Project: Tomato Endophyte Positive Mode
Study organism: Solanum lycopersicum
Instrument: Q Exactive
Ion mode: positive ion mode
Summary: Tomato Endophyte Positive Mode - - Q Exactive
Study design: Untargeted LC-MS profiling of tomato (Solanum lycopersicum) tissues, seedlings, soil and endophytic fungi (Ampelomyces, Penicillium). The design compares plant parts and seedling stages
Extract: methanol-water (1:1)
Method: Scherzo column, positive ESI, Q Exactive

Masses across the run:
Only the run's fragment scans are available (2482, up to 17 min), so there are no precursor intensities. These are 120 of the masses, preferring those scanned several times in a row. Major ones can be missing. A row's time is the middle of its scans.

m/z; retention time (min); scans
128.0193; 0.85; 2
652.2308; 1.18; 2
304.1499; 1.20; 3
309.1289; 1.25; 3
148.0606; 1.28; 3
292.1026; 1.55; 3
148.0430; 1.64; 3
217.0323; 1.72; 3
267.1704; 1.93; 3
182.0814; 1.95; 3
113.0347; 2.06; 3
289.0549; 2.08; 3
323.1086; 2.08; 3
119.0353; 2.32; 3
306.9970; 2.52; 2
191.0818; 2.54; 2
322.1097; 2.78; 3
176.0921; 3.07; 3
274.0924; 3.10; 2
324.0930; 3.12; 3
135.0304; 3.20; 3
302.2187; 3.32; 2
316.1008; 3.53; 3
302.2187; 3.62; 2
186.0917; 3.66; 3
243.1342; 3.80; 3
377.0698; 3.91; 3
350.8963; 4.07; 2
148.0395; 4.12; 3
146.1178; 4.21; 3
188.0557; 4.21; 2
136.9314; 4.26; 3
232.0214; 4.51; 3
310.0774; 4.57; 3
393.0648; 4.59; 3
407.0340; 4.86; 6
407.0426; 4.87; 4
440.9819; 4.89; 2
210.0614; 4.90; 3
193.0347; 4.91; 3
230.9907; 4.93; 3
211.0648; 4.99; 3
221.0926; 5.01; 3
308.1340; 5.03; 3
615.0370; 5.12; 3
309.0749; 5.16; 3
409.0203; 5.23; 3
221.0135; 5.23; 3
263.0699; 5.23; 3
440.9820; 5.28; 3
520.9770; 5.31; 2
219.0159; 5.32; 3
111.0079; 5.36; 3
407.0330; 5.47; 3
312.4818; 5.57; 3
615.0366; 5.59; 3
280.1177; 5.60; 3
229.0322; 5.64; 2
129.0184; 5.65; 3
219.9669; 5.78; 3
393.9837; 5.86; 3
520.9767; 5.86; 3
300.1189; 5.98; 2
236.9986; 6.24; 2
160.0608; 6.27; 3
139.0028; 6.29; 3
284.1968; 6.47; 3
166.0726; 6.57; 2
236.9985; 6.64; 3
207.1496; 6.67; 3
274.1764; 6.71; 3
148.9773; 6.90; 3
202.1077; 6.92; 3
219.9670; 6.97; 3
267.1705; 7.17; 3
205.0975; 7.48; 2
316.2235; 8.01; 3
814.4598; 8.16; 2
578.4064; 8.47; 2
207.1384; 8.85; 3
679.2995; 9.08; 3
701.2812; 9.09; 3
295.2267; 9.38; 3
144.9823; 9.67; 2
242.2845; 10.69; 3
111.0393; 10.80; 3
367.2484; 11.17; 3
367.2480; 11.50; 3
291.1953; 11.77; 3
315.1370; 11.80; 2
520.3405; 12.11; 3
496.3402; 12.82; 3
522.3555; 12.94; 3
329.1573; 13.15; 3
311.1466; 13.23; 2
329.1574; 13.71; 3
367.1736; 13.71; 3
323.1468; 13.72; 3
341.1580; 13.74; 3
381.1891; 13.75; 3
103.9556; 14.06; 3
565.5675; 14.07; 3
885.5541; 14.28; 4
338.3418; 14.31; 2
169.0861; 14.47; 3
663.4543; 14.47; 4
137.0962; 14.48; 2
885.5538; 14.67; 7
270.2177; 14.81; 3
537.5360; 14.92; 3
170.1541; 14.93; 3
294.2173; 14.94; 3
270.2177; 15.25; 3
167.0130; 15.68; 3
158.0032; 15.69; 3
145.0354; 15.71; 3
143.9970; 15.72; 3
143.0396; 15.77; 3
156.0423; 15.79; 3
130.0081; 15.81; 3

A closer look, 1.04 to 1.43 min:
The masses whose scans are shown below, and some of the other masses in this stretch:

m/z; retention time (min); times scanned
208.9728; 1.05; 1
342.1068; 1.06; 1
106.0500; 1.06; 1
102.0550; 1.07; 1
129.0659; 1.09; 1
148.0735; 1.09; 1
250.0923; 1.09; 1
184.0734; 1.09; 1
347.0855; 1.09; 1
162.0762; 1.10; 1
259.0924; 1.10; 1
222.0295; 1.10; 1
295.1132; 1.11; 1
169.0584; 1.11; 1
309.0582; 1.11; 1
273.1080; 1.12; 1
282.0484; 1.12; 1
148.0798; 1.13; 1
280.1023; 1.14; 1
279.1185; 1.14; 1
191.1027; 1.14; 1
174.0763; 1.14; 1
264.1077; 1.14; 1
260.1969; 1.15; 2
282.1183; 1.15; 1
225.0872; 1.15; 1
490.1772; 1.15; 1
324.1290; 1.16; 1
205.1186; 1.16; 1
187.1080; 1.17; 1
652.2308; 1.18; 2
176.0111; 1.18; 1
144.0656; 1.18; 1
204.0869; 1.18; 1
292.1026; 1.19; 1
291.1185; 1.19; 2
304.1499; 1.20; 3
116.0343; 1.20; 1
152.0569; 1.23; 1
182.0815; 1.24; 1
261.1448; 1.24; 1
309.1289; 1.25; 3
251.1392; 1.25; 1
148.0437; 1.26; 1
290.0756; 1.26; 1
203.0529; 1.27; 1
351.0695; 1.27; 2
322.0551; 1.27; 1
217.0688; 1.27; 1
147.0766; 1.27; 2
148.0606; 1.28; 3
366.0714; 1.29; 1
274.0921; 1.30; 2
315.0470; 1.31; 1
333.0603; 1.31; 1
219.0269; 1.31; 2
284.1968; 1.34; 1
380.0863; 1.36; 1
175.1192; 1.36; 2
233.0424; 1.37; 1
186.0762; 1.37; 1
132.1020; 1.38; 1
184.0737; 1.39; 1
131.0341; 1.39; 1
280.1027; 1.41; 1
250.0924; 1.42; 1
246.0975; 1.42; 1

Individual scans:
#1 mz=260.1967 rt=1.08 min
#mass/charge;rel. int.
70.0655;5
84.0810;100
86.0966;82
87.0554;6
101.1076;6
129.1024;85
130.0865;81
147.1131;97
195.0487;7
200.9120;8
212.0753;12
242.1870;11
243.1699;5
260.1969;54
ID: C12H26N3O3+; most likely C12H25N3O3 as [M+H]+. No structure assigned. Likely class: Carboxylic acids and derivatives.
Possible structures for C12H25N3O3 [M+H]+ (probability):
  isoleucyl-lysine, CCC(C)C(N)C(=O)NC(CCCCN)C(=O)O 20%
  leucyllysine, CC(C)CC(N)C(=O)NC(CCCCN)C(=O)O 12%
  other 68%
Assigned peaks:
  70.0655: C4H8N+
  84.0810: C5H10N+
  86.0966: C5H12N+
  87.0554: C3H7N2O+
  101.1076: C5H13N2+
  129.1024: C6H13N2O+
  130.0865: C6H12NO2+
  147.1131: C6H15N2O2+
  242.1870: C12H24N3O2+ (loss of H2O)
  243.1699: C12H23N2O3+ (loss of NH3)
  260.1969: C12H26N3O3+ precursor

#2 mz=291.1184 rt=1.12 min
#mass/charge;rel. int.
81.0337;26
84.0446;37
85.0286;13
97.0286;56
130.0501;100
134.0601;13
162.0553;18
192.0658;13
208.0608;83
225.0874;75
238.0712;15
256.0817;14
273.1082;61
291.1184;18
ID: C11H19N2O7+; most likely C11H18N2O7 as [M+H]+. No structure assigned. Likely class: Carboxylic acids and derivatives.
Possible structures (probability):
  Chrysopine, NC(=O)CCC1NCC2(OCC(O)C(O)C2O)OC1=O as [M+H]+ 25%
  NC(=O)CCC(NCC(=O)C(O)C(O)C(O)CO)C(=O)O as [M+H-H2O]+ 21%
  other 54%
Assigned peaks:
  81.0337: C5H5O+
  84.0446: C4H6NO+
  85.0286: C4H5O2+
  97.0286: C5H5O2+
  130.0501: C5H8NO3+
  134.0601: C8H8NO+
  162.0553: C9H8NO2+
  192.0658: C10H10NO3+
  208.0608: C10H10NO4+
  225.0874: C10H13N2O4+
  238.0712: C11H12NO5+ (loss of 2 H2O + NH3)
  256.0817: C11H14NO6+ (loss of H2O + NH3)
  273.1082: C11H17N2O6+ (loss of H2O)
  291.1184: C11H19N2O7+ precursor

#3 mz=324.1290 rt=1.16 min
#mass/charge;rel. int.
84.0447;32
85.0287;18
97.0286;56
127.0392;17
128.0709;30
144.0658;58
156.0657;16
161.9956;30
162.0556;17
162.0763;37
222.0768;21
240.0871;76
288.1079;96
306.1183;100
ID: C12H22NO9+; most likely C12H21NO9 as [M+H]+. No structure assigned.
Assigned peaks:
  84.0447: C4H6NO+
  85.0287: C4H5O2+
  97.0286: C5H5O2+
  127.0392: C6H7O3+
  128.0709: C6H10NO2+
  144.0658: C6H10NO3+
  156.0657: C7H10NO3+
  162.0556: C9H8NO2+
  162.0763: C6H12NO4+
  222.0768: C11H12NO4+
  240.0871: C11H14NO5+
  288.1079: C12H18NO7+ (loss of 2 H2O)
  306.1183: C12H20NO8+ (loss of H2O)

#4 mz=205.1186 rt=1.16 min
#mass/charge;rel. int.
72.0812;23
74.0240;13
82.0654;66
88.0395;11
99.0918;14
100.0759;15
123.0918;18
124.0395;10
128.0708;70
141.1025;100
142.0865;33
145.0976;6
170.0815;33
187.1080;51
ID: C8H17N2O4+; most likely C8H16N2O4 as [M+H]+. No structure assigned. Likely class: Carboxylic acids and derivatives.
Assigned peaks:
  72.0812: C4H10N+
  74.0240: C2H4NO2+
  82.0654: C5H8N+
  88.0395: C3H6NO2+
  99.0918: C5H11N2+
  100.0759: C5H10NO+
  123.0918: C7H11N2+
  124.0395: C6H6NO2+
  128.0708: C6H10NO2+ (loss of C2H7NO2)
  141.1025: C7H13N2O+ (loss of CH2O2 + H2O)
  142.0865: C7H12NO2+ (loss of CH5NO2)
  145.0976: C6H13N2O2+ (loss of C2H4O2)
  170.0815: C8H12NO3+ (loss of H2O + NH3)
  187.1080: C8H15N2O3+ (loss of H2O)

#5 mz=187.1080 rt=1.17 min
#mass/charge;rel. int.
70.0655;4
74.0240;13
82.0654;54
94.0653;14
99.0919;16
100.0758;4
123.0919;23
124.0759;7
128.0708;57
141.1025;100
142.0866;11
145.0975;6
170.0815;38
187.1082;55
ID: Comes out with scan 4, and together they fit one molecule, C8H16N2O4, as [M+H]+ there and [M+H-H2O]+ here. That would make the ion C8H15N2O3+.
Assigned peaks:
  70.0655: C4H8N+
  74.0240: C2H4NO2+
  82.0654: C5H8N+
  94.0653: C6H8N+ (loss of C2H7NO3)
  99.0919: C5H11N2+ (loss of C3H4O3)
  100.0758: C5H10NO+ (loss of C3H5NO2)
  123.0919: C7H11N2+ (loss of CH2O2 + H2O)
  124.0759: C7H10NO+ (loss of CH5NO2)
  128.0708: C6H10NO2+ (loss of C2H5NO)
  141.1025: C7H13N2O+ (loss of CH2O2)
  142.0866: C7H12NO2+ (loss of CH3NO)
  145.0975: C6H13N2O2+ (loss of C2H2O)
  170.0815: C8H12NO3+ (loss of NH3)
  187.1082: C8H15N2O3+ precursor

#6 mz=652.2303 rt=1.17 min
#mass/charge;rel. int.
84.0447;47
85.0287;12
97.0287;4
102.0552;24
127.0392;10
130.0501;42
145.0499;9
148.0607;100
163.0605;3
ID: Low-mass fragments fit 130.0501 C5H8NO3+, 127.0392 C6H7O3+, 102.0552 C4H8NO2+, 85.0287 C4H5O2+, 84.0447 C4H6NO+. Often a marker: 84.0447 (glutamate or glutamine fragment); isomers are possible.

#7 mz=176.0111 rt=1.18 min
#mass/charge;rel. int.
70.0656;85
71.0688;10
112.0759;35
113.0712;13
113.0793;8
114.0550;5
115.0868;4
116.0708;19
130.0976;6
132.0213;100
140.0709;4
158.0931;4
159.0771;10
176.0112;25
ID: Precursor loses CO2 to 132.0213.

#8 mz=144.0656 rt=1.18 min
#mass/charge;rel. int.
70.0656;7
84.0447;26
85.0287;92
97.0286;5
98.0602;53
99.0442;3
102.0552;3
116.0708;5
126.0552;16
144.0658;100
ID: The ion is C6H10NO3+. May be an in-source fragment.
Assigned peaks:
  70.0656: C4H8N+ (loss of C2H2O3)
  84.0447: C4H6NO+ (loss of C2H4O2)
  85.0287: C4H5O2+ (loss of C2H5NO)
  97.0286: C5H5O2+ (loss of CH5NO)
  98.0602: C5H8NO+ (loss of CH2O2)
  116.0708: C5H10NO2+ (loss of CO)
  126.0552: C6H8NO2+ (loss of H2O)
  144.0658: C6H10NO3+ precursor

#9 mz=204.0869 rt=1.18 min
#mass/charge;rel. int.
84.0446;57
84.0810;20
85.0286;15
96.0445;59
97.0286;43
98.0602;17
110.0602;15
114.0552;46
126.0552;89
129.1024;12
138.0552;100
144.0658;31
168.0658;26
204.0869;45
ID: [M+H-H2O]+ of C8H15NO6; probably N-acetylglucosamine, CC(=O)NC1C(O)OC(CO)C(O)C1O or a near isomer. Likely class: Organooxygen compounds.
Possible structures (probability):
  N-acetylglucosamine, CC(=O)NC1C(O)OC(CO)C(O)C1O as [M+H-H2O]+ 37%
  N-Acetyl-D-Mannosamine, CC(=O)NC(C=O)C(O)C(O)C(O)CO as [M+H-H2O]+ 8%
  CC1=NC2C(O1)OC(CO)C(O)C2O as [M+H]+ 5%
  CC(=O)NC1C(O)C(O)OC(CO)C1O as [M+H-H2O]+ 3%
  other 47%
Assigned peaks:
  84.0446: C4H6NO+
  84.0810: C5H10N+
  85.0286: C4H5O2+
  96.0445: C5H6NO+
  97.0286: C5H5O2+
  98.0602: C5H8NO+
  110.0602: C6H8NO+ (loss of C2H6O4)
  114.0552: C5H8NO2+ (loss of C3H6O3)
  126.0552: C6H8NO2+ (loss of C2H6O3)
  138.0552: C7H8NO2+
  144.0658: C6H10NO3+ (loss of C2H4O2)
  168.0658: C8H10NO3+ (loss of 2 H2O)
  204.0869: C8H14NO5+ precursor

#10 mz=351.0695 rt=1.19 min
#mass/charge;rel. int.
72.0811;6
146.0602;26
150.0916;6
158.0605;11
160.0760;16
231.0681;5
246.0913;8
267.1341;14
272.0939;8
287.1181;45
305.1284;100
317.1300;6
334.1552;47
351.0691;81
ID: Low-mass fragments fit 150.0916 C9H12NO+, 72.0811 C4H10N+.

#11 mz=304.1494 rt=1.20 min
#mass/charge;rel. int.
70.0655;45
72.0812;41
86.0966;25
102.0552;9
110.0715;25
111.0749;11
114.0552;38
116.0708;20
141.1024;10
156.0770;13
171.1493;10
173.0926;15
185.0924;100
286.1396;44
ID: C12H22N3O6+; most likely C12H21N3O6 as [M+H]+. No structure assigned.
Possible structures for C12H21N3O6 [M+H]+ (probability):
  Nicotianamine, NC(CCNC(CCN1CCC1C(=O)O)C(=O)O)C(=O)O 48%
  other 52%
Assigned peaks:
  70.0655: C4H8N+
  72.0812: C4H10N+
  86.0966: C5H12N+
  102.0552: C4H8NO2+
  110.0715: C5H8N3+
  114.0552: C5H8NO2+
  116.0708: C5H10NO2+
  141.1024: C7H13N2O+
  156.0770: C6H10N3O2+
  171.1493: C9H19N2O+
  173.0926: C7H13N2O3+
  185.0924: C8H13N2O3+
  286.1396: C12H20N3O5+ (loss of H2O)

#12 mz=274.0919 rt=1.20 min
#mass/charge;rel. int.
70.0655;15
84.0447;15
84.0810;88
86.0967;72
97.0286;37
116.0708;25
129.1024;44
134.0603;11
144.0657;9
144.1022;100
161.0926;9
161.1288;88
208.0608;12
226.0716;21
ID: Ion formula probably C11H16NO7+. This scan alone may not settle the call.
Possible structures (probability):
  O=C(CN1C(=O)CCC1C(=O)O)C(O)C(O)C(O)CO as [M+H-H2O]+ 7%
  C#CC(O)C(NCC(=O)C(O)C(O)C(O)CO)C(=O)O as [M+H-H2O]+ (in silico) 6%
  O=C(O)C1CCC(=O)N1CC1(O)OCC(O)C(O)C1O as [M+H-H2O]+ 4%
  O=C(O)CCC(NCC(=O)C(O)C(O)C(O)CO)C(=O)O as [M+H-2H2O]+ 3%
  other 80%
Assigned peaks:
  70.0655: C4H8N+
  84.0447: C4H6NO+
  84.0810: C5H10N+
  86.0967: C5H12N+
  97.0286: C5H5O2+
  116.0708: C5H10NO2+
  134.0603: C8H8NO+
  144.0657: C6H10NO3+
  144.1022: C7H14NO2+
  208.0608: C10H10NO4+
  226.0716: C10H12NO5+ (loss of CH4O2)

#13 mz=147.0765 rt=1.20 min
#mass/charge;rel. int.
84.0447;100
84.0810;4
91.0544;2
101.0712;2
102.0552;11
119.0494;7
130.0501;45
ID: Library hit: Glutamine; C5H10N2O3; [M+H]+; N=C(O)CCC(N)C(=O)O. (Organic acids and derivatives / Carboxylic acids and derivatives).
Assigned peaks:
  84.0447: C4H6NO+ (loss of CH5NO2)
  101.0712: C4H9N2O+ (loss of CH2O2)
  102.0552: C4H8NO2+ (loss of CH3NO)
  130.0501: C5H8NO3+ (loss of NH3)

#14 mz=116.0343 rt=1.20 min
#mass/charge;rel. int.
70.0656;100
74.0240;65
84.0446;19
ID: C4H6NO3+; most likely C4H5NO3 as [M+H]+. No structure assigned.

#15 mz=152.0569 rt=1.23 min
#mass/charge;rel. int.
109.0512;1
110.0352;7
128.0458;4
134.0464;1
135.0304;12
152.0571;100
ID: guanine, C5H5N5O, [M+H]+, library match (level 2). SMILES Nc1nc(=O)c2[nH]cnc2[nH]1. Belongs to Organoheterocyclic compounds / Imidazopyrimidines.
Assigned peaks:
  109.0512: C4H5N4+ (loss of HNCO)
  110.0352: C4H4N3O+ (loss of CH2N2)
  134.0464: C5H4N5+ (loss of H2O)
  135.0304: C5H3N4O+ (loss of NH3)
  152.0571: C5H6N5O+ precursor

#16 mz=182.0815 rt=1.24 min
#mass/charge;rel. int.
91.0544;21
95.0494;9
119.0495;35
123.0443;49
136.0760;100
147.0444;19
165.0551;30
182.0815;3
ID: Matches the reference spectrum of Tyrosine. Formula C9H11NO3, ion [M+H]+, structure NC(Cc1ccc(O)cc1)C(=O)O. Compound class: Carboxylic acids and derivatives.
Assigned peaks:
  91.0544: C7H7+ (loss of C2H5NO3)
  95.0494: C6H7O+ (loss of C3H5NO2)
  119.0495: C8H7O+ (loss of CH5NO2)
  123.0443: C7H7O2+ (loss of C2H5NO)
  136.0760: C8H10NO+ (loss of CH2O2)
  147.0444: C9H7O2+ (loss of H2O + NH3)
  165.0551: C9H9O3+ (loss of NH3)
  182.0815: C9H12NO3+ precursor

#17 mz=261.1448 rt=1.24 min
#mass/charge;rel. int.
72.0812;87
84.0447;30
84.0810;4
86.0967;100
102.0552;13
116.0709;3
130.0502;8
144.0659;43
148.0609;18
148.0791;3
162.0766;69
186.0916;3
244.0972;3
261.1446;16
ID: C11H21N2O5+; most likely C11H20N2O5 as [M+H]+. No structure assigned. Likely class: Carboxylic acids and derivatives.
Assigned peaks:
  72.0812: C4H10N+
  84.0447: C4H6NO+
  86.0967: C5H12N+
  102.0552: C4H8NO2+
  130.0502: C5H8NO3+
  144.0659: C6H10NO3+
  148.0609: C5H10NO4+
  162.0766: C6H12NO4+ (loss of C5H9NO)
  261.1446: C11H21N2O5+ precursor

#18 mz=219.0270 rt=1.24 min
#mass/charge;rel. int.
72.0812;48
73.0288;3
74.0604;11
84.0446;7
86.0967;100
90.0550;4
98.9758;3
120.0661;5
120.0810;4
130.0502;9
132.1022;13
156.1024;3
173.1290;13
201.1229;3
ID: Low-mass fragments fit 130.0502 C5H8NO3+, 84.0446 C4H6NO+, 74.0604 C3H8NO+.

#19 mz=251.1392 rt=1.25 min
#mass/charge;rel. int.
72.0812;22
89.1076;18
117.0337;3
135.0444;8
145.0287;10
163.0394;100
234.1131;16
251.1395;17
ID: Level 2: Caffeoyl putrescin | C13H18N2O3 | [M+H]+ | NCCCCNC(=O)C=Cc1ccc(O)c(O)c1. Compound class: Phenylpropanoids and polyketides / Cinnamic acids and derivatives.
Assigned peaks:
  72.0812: C4H10N+
  89.1076: C4H13N2+
  117.0337: C8H5O+
  135.0444: C8H7O2+
  163.0394: C9H7O3+ caffeoyl acylium
  234.1131: C13H16NO3+ (loss of NH3)
  251.1395: C13H19N2O3+ precursor

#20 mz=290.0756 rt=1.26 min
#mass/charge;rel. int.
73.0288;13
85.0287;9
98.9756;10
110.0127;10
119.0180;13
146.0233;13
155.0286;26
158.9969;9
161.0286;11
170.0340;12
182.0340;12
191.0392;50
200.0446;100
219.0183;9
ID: Precursor loses C6H12O6 to 110.0127. Low-mass fragments fit 85.0287 C4H5O2+, 73.0288 C3H5O2+.

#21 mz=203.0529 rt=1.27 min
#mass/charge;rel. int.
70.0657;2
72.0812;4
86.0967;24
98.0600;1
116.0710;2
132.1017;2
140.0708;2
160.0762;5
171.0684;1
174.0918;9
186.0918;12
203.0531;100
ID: Not annotated.

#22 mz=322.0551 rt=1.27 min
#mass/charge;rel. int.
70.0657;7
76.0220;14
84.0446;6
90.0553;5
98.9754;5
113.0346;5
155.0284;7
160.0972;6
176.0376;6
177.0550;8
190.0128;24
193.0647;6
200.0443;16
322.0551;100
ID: Precursor loses C5H8O4 to 190.0128. Low-mass fragments fit 113.0346 C4H5N2O2+, 90.0553 C3H8NO2+, 84.0446 C4H6NO+, 70.0657 C4H8N+. Often a marker: 84.0446 (glutamate or glutamine fragment), 70.0657 (proline immonium); isomers are possible.

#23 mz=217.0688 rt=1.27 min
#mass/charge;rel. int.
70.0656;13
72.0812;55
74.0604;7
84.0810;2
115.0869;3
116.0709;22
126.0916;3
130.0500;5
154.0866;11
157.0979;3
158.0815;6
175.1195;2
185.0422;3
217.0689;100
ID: Low-mass fragments fit 74.0604 C3H8NO+, 70.0656 C4H8N+. Often a marker: 70.0656 (proline immonium); isomers are possible.

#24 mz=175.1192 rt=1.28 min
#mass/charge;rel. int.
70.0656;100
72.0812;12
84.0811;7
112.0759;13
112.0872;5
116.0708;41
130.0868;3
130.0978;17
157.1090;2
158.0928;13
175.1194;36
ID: The ion is C6H15N4O2+. Likely class: Carboxylic acids and derivatives.
Assigned peaks:
  70.0656: C4H8N+
  72.0812: C4H10N+
  84.0811: C5H10N+ (loss of CH5N3O2)
  112.0872: C5H10N3+ (loss of CH5NO2)
  116.0708: C5H10NO2+ (loss of CH5N3)
  130.0978: C5H12N3O+ (loss of CH3NO)
  158.0928: C6H12N3O2+ (loss of NH3)
  175.1194: C6H15N4O2+ precursor

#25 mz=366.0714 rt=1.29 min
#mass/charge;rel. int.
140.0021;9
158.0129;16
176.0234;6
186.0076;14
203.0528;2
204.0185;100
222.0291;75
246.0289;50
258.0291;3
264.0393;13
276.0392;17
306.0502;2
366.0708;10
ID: Reads as metal adduct ion.

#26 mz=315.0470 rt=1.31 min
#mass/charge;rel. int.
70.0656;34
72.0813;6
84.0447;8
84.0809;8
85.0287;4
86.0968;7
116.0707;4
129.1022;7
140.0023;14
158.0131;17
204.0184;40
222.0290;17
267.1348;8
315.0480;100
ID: Low-mass fragments fit 86.0968 C5H12N+, 85.0287 C4H5O2+, 84.0809 C5H10N+, 84.0447 C4H6NO+, 72.0813 C4H10N+, 70.0656 C4H8N+. Often a marker: 86.0968 (leucine or isoleucine immonium), 84.0809 (lysine or pipecolate immonium), 84.0447 (glutamate or glutamine fragment); isomers are possible.

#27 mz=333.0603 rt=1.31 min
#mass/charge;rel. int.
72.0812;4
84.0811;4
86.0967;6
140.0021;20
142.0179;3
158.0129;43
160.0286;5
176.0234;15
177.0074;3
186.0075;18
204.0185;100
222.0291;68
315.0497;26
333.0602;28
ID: Reads as metal adduct ion.

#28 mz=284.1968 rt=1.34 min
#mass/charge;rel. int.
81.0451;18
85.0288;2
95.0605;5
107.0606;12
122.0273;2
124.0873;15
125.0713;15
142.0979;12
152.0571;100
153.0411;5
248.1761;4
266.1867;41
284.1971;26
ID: C14H26N3O3+; most likely C14H25N3O3 as [M+H]+. No structure assigned. This scan alone may not settle the call.
Assigned peaks:
  81.0451: C4H5N2+
  95.0605: C5H7N2+
  107.0606: C6H7N2+
  124.0873: C6H10N3+
  125.0713: C6H9N2O+
  142.0979: C6H12N3O+
  248.1761: C14H22N3O+ (loss of 2 H2O)
  266.1867: C14H24N3O2+ (loss of H2O)
  284.1971: C14H26N3O3+ precursor

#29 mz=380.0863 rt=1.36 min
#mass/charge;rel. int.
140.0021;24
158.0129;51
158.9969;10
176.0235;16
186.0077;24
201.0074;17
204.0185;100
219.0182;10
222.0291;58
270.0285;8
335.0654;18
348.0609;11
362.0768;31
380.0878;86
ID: Reads as metal adduct ion. This scan alone may not settle the call.

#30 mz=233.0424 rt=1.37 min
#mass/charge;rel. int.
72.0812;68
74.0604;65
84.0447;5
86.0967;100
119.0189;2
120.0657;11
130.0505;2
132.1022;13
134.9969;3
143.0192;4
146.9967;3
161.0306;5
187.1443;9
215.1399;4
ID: Low-mass fragments fit 74.0604 C3H8NO+, 72.0812 C4H10N+.

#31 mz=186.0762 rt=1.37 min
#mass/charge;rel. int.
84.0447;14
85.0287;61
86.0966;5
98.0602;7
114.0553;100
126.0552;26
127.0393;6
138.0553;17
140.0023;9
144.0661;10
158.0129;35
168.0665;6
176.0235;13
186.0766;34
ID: The ion is C8H12NO4+.
Assigned peaks:
  84.0447: C4H6NO+
  85.0287: C4H5O2+
  86.0966: C5H12N+ (loss of C3O4)
  98.0602: C5H8NO+ (loss of C3H4O3)
  114.0553: C5H8NO2+ (loss of C3H4O2)
  126.0552: C6H8NO2+ (loss of C2H4O2)
  127.0393: C6H7O3+ (loss of C2H5NO)
  138.0553: C7H8NO2+ (loss of CH4O2)
  144.0661: C6H10NO3+ (loss of C2H2O)
  168.0665: C8H10NO3+ (loss of H2O)
  186.0766: C8H12NO4+ precursor

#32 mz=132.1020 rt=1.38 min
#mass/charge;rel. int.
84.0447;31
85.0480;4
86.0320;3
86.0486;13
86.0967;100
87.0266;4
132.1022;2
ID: C6H14NO2+; most likely C6H13NO2 as [M+H]+. No structure assigned. Likely class: Carboxylic acids and derivatives.
Possible structures for C6H13NO2 [M+H]+ (probability):
  Leucine, CC(C)CC(N)C(=O)O 44%
  Isoleucine, CCC(C)C(N)C(=O)O 5%
  other 51%
Assigned peaks:
  84.0447: C4H6NO+
  86.0967: C5H12N+ (loss of CH2O2)
  132.1022: C6H14NO2+ precursor

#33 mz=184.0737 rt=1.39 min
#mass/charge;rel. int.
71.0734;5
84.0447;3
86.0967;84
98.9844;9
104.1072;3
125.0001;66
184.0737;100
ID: [M]+ of Phosphocholine (C5H15NO4P); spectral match. C[N+](C)(C)CCOP(=O)(O)O. Compound class: Organic nitrogen compounds > Organonitrogen compounds.
Assigned peaks:
  86.0967: C5H12N+ (loss of H3PO4)
  98.9844: H4O4P+ (loss of C5H11N)
  104.1072: C5H14NO+ choline
  125.0001: C2H6O4P+ (loss of C3H9N)
  184.0737: C5H15NO4P+ precursor

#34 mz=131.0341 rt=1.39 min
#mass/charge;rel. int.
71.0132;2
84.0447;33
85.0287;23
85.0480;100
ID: C5H7O4+; most likely C5H6O4 as [M+H]+. No structure assigned. Much of the strong signal is not assigned to this ion.

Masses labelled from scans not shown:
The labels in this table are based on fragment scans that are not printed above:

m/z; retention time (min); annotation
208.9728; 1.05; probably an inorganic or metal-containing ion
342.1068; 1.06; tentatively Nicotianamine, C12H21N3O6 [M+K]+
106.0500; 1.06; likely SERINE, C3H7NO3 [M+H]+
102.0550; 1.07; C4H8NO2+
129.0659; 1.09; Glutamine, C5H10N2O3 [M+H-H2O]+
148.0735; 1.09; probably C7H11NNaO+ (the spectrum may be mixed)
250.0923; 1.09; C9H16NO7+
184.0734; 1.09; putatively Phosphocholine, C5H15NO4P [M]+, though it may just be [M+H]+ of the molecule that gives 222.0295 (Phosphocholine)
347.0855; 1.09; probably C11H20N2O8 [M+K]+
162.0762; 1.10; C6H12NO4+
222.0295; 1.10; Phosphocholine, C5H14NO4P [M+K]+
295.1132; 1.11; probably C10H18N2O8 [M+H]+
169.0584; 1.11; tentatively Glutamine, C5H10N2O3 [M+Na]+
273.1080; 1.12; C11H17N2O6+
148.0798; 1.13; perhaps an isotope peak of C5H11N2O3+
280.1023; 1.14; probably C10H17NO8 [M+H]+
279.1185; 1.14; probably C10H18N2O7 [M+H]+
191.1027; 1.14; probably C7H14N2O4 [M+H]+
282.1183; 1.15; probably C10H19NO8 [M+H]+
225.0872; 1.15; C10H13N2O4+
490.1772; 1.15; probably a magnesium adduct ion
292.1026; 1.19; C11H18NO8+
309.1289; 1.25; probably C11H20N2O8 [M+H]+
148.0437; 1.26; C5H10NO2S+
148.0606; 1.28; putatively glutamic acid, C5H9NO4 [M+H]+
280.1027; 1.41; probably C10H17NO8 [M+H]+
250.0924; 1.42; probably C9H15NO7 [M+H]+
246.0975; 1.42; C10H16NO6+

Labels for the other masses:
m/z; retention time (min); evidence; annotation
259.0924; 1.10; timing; probably [M+H-2H2O]+ of the molecule that gives 295.1132 (C10H18N2O8)
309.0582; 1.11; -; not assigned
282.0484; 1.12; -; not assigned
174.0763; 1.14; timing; probably [M+H-NH3]+ of the molecule that gives 191.1027 (C7H14N2O4)
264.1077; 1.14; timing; probably [M+H-H2O]+ of the molecule that gives 282.1183 (C10H19NO8)
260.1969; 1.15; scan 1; probably C12H25N3O3 [M+H]+
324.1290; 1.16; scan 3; probably C12H21NO9 [M+H]+
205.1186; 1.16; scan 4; probably C8H16N2O4 [M+H]+
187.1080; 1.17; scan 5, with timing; probably [M+H-H2O]+ of the molecule that gives 205.1186 (C8H16N2O4)
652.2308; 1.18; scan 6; not assigned
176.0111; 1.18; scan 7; not assigned
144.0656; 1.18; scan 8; C6H10NO3+
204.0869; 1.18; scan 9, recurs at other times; likely N-acetylglucosamine or an isomer, C8H15NO6 [M+H-H2O]+ (perhaps background, or a peak's tail)
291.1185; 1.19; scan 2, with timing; probably [M+H-H2O]+ of the molecule that gives 309.1289 (C11H20N2O8)
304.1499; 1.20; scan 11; probably C12H21N3O6 [M+H]+
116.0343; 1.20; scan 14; probably C4H5NO3 [M+H]+
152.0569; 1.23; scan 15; putatively guanine, C5H5N5O [M+H]+
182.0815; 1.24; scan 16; putatively Tyrosine, C9H11NO3 [M+H]+
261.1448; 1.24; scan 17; probably C11H20N2O5 [M+H]+
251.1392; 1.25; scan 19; putatively Caffeoyl putrescin, C13H18N2O3 [M+H]+
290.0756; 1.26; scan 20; not assigned
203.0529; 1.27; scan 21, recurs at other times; not assigned (perhaps background, or a peak's tail)
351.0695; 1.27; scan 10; not assigned
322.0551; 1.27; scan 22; not assigned
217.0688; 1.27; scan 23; not assigned
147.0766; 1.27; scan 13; putatively Glutamine, C5H10N2O3 [M+H]+
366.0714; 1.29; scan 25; probably a metal adduct ion
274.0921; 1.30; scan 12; tentatively C11H16NO7+
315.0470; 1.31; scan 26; not assigned
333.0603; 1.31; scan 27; probably a metal adduct ion
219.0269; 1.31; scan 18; not assigned
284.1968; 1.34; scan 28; probably C14H25N3O3 [M+H]+
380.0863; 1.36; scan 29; probably a metal adduct ion
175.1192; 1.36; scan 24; C6H15N4O2+
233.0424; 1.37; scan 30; not assigned
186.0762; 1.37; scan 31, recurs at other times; C8H12NO4+ (perhaps background, or a peak's tail)
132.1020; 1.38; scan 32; probably C6H13NO2 [M+H]+
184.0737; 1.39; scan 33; putatively Phosphocholine, C5H15NO4P [M]+
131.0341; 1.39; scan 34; probably C5H6O4 [M+H]+ (the spectrum may be mixed)

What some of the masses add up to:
- At 1.11 min, 2 masses probably come from one molecule, C10H18N2O8: 295.1132 [M+H]+ and 259.0924 [M+H-2H2O]+.
- At 1.14 min, 2 masses probably come from one molecule, C7H14N2O4: 191.1027 [M+H]+ and 174.0763 [M+H-NH3]+.
- At 1.15 min, 2 masses probably come from one molecule, C10H19NO8: 282.1183 [M+H]+ and 264.1077 [M+H-H2O]+.
- At 1.16 min, 2 masses probably come from one molecule, C8H16N2O4: 205.1186 [M+H]+ and 187.1080 [M+H-H2O]+.
- At 1.25 min, 2 masses probably come from one molecule, C11H20N2O8: 309.1289 [M+H]+ and 291.1185 [M+H-H2O]+.